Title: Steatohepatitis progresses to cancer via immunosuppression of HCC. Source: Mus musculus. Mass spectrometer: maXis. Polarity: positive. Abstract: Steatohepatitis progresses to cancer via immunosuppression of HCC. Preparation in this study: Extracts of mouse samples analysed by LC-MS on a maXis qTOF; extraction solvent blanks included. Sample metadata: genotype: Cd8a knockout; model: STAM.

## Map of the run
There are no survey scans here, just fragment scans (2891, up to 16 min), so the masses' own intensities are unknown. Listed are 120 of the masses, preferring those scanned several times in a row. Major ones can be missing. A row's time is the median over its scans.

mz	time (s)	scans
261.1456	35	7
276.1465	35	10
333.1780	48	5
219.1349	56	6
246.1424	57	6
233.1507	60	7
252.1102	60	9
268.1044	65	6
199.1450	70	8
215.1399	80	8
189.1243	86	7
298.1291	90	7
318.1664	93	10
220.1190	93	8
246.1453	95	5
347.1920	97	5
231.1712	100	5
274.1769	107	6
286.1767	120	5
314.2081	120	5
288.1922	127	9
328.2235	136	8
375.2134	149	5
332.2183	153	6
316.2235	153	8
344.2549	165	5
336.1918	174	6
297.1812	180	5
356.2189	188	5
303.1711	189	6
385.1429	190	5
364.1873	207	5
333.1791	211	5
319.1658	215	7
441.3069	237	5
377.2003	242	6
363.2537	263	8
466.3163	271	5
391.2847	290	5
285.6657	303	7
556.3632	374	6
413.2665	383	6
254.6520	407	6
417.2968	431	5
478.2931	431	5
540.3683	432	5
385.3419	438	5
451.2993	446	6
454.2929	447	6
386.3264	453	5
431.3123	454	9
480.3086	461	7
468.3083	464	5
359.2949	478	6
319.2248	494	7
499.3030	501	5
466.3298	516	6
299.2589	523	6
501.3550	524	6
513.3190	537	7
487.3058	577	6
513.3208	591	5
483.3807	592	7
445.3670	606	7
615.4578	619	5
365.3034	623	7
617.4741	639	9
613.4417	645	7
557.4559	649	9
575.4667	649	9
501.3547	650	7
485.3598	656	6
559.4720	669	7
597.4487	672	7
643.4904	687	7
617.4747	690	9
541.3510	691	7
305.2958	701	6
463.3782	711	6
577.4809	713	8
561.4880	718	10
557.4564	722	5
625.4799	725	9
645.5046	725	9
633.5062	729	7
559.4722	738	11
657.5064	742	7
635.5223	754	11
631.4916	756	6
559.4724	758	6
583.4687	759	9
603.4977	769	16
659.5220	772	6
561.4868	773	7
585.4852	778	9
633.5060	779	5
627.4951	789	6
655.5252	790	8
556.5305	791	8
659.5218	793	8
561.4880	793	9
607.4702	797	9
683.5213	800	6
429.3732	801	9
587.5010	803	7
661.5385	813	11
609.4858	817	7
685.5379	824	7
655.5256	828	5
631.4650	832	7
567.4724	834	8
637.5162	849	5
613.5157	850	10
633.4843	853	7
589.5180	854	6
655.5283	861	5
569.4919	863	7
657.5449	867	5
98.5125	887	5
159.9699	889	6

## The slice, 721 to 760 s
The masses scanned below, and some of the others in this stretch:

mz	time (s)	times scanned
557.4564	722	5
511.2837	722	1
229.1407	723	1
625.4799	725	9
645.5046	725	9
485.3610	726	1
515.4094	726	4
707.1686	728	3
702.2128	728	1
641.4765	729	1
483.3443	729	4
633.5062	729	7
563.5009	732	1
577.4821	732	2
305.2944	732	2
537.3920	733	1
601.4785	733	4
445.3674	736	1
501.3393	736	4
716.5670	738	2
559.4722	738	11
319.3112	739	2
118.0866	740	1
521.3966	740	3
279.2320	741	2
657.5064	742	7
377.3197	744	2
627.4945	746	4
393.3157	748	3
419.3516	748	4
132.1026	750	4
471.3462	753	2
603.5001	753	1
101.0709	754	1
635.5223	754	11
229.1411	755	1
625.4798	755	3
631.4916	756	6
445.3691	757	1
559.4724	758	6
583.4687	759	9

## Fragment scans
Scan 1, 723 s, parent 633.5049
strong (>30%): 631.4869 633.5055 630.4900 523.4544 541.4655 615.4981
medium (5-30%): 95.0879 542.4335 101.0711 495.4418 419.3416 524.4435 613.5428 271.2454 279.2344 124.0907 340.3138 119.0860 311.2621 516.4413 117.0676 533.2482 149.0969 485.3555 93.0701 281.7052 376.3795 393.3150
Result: Tentative composition C34H69N2O8+. This scan alone may not settle the call.
Annotated peaks: 93.0701 = C7H9+ | 101.0711 = C4H9N2O+ | 117.0676 = C4H9N2O2+ | 119.0860 = C9H11+ | 149.0969 = C10H13O+ | 271.2454 = C20H31+ | 279.2344 = C18H31O2+ | 419.3416 = C23H47O6+ | 495.4418 = C31H59O4+ (C3H10N2O4 lost) | 516.4413 = C33H58NO3+ | 615.4981 = C34H67N2O7+ (H2O lost) | 633.5055 = C34H69N2O8+ precursor
Chance of each structure for C34H68N2O8 [M+H]+: rhizochalin, CC(N)C(O)CCCCCCCC(=O)CCCCCCCCCCCCCCC(OC1OC(CO)C(O)C(O)C1O)C(C)N: 0.24 | none of these: 0.76

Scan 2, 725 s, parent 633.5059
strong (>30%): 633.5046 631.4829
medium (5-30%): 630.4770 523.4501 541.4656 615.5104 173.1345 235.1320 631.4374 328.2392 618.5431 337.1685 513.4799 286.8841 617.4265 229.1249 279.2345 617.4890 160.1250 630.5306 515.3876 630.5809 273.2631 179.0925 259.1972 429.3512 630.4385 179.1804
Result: Tentative composition C34H69N2O8+. This scan alone may not settle the call.

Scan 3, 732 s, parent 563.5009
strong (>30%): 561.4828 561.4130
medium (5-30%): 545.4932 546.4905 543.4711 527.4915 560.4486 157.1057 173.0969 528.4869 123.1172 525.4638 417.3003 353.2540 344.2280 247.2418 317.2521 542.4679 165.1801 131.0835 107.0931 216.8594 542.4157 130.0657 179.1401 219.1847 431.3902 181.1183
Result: Losses from the precursor: H2O to 545.4932. Small ions: 130.0657 C9H8N+. No formula scored well. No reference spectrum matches.

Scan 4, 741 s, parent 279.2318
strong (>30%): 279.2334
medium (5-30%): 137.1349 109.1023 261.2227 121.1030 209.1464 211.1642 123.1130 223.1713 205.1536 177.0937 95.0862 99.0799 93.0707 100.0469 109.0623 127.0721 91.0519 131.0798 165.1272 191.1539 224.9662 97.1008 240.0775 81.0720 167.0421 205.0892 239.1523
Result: Composition C18H31O2+; not identified further.

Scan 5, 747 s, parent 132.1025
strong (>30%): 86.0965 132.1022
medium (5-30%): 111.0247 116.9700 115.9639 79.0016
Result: Ion C6H14NO2+, likely [M+H]+ of C6H13NO2; structure open. Class: Carboxylic acids and derivatives.
Annotated peaks: 86.0965 = C5H12N+ (CH2O2 lost) | 132.1022 = C6H14NO2+ precursor

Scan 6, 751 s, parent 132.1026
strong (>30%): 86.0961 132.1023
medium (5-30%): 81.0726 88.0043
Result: Ion C6H14NO2+, likely [M+H]+ of C6H13NO2; structure open. Class: Carboxylic acids and derivatives.
Annotated peaks: 86.0961 = C5H12N+ (CH2O2 lost) | 132.1023 = C6H14NO2+ precursor

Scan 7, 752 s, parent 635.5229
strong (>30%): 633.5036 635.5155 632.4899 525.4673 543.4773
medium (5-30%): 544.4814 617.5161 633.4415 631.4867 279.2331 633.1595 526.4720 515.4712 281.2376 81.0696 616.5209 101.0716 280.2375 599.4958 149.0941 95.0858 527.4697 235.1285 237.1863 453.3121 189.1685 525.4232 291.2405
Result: Losses from the precursor: H2O to 617.5161. Small ions: 101.0716 C4H9N2O+. No formula scored well. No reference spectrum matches.

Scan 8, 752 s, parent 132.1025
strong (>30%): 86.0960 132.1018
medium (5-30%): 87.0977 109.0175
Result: Tentatively Leucine, CC(C)CC(N)C(=O)O or a related isomer (C6H13NO2, [M+H]+). Class: Carboxylic acids and derivatives.
Annotated peaks: 86.0960 = C5H12N+ (CH2O2 lost) | 132.1018 = C6H14NO2+ precursor

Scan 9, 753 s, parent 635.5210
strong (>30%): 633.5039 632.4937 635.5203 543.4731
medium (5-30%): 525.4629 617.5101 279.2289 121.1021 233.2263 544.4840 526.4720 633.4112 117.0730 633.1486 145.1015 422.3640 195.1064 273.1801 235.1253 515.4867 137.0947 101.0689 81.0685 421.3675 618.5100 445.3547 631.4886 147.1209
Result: Composition C39H71O6+; not identified further. This scan alone may not settle the call.

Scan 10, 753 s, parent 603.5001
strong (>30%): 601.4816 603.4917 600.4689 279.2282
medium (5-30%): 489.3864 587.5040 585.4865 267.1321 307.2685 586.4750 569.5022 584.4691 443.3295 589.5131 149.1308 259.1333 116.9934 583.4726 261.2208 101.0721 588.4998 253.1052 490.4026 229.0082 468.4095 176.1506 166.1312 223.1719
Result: Losses from the precursor: NH3 to 586.4750, H2O to 585.4865. Small ions: 101.0721 C4H9N2O+. Candidate ion formulas, none certain: C33H67N2O7+, score 0.12. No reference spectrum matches.

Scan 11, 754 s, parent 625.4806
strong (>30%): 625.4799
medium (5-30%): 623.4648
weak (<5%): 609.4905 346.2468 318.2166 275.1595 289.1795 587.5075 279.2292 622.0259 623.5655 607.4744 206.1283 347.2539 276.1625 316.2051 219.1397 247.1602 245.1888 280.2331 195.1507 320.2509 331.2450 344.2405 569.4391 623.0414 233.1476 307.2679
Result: Tentative composition C40H65O5+. This scan alone may not settle the call.

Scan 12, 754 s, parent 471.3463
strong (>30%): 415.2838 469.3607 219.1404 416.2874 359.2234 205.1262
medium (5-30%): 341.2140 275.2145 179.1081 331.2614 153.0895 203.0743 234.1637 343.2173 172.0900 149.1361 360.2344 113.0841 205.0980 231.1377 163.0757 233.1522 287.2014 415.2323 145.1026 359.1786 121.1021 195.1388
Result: Losses from the precursor: C4H8 to 415.2838. Small ions: 121.1021 C9H13+. No formula scored well. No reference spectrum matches.

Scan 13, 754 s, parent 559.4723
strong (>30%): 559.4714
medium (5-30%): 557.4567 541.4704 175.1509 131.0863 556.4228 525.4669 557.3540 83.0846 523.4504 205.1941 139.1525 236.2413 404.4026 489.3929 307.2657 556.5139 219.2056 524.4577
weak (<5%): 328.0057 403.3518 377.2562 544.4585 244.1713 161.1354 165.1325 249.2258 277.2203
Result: Tentative composition C36H63O4+. This scan alone may not settle the call.

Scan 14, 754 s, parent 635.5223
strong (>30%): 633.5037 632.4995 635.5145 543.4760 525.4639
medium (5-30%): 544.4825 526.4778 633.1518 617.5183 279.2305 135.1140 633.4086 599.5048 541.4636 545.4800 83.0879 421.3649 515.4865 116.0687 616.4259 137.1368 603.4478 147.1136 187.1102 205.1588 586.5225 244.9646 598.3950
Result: Losses from the precursor: 2 H2O to 599.5048. Candidate ion formulas, none certain: C39H71O6+, score 0.19; C37H72NaO6+, score 0.08. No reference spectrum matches.

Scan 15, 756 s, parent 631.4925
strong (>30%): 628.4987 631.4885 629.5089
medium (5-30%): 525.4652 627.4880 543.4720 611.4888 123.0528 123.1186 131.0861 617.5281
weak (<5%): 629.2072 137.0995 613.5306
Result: Small ions: 131.0861 C10H11+, 123.1186 C9H15+. No formula scored well. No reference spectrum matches.

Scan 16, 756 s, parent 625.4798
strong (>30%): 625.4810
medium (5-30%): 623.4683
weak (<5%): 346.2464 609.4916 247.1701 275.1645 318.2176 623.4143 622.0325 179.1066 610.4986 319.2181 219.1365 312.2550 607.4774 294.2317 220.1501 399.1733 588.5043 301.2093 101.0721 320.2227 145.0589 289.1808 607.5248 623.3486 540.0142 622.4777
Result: Tentative composition C40H65O5+. This scan alone may not settle the call.

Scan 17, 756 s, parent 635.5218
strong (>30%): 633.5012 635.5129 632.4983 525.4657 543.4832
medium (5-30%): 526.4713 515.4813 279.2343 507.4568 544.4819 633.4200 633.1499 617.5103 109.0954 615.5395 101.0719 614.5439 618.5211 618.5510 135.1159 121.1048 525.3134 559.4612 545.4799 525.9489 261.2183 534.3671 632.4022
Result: Losses from the precursor: H2O to 617.5103. Small ions: 101.0719 C4H9N2O+. Candidate ion formulas, none certain: C34H71N2O8+, score 0.20. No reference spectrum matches.

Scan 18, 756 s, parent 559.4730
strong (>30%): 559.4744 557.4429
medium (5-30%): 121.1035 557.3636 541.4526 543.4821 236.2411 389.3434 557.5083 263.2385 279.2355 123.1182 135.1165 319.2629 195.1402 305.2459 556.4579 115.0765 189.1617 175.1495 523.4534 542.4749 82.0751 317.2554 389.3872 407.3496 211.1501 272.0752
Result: Tentative composition C36H63O4+. This scan alone may not settle the call.

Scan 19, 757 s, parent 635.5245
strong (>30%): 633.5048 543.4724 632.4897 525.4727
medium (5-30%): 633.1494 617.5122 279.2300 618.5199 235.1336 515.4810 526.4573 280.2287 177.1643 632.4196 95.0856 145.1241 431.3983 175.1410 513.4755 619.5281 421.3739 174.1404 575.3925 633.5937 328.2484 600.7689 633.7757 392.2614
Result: Tentative composition C39H71O6+.

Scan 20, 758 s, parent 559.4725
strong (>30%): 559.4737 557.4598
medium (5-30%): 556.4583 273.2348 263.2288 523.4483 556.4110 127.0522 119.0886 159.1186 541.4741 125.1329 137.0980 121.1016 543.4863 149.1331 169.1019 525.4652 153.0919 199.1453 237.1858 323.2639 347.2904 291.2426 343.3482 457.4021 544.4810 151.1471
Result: Tentative composition C36H63O4+. This scan alone may not settle the call.

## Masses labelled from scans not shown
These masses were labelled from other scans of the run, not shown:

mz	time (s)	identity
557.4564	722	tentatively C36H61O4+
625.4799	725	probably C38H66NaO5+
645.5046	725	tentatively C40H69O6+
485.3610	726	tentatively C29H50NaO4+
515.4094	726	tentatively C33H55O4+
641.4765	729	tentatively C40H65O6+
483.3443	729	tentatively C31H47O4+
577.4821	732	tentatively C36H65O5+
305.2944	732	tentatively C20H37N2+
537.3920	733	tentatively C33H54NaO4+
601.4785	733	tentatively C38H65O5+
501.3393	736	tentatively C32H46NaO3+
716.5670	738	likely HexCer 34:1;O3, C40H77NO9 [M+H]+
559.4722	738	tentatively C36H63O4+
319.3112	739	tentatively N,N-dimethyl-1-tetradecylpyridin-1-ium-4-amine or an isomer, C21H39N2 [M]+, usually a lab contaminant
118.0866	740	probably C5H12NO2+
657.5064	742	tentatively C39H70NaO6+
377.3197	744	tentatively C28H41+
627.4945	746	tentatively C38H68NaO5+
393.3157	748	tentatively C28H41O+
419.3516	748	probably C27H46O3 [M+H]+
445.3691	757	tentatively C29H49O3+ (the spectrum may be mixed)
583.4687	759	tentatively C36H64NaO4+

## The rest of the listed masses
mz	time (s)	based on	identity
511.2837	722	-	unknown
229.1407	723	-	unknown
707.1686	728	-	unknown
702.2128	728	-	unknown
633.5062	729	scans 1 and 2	tentatively C34H69N2O8+
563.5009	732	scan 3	unknown
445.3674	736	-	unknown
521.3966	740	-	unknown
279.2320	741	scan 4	probably C18H31O2+
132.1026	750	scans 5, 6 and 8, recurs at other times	tentatively Leucine or an isomer, C6H13NO2 [M+H]+ (perhaps background, or a peak's tail)
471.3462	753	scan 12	unknown
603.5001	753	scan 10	unknown
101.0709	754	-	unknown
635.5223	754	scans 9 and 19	probably C39H71O6+
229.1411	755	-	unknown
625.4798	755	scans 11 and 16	tentatively C40H65O5+
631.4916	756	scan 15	unknown
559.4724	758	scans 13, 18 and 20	tentatively C36H63O4+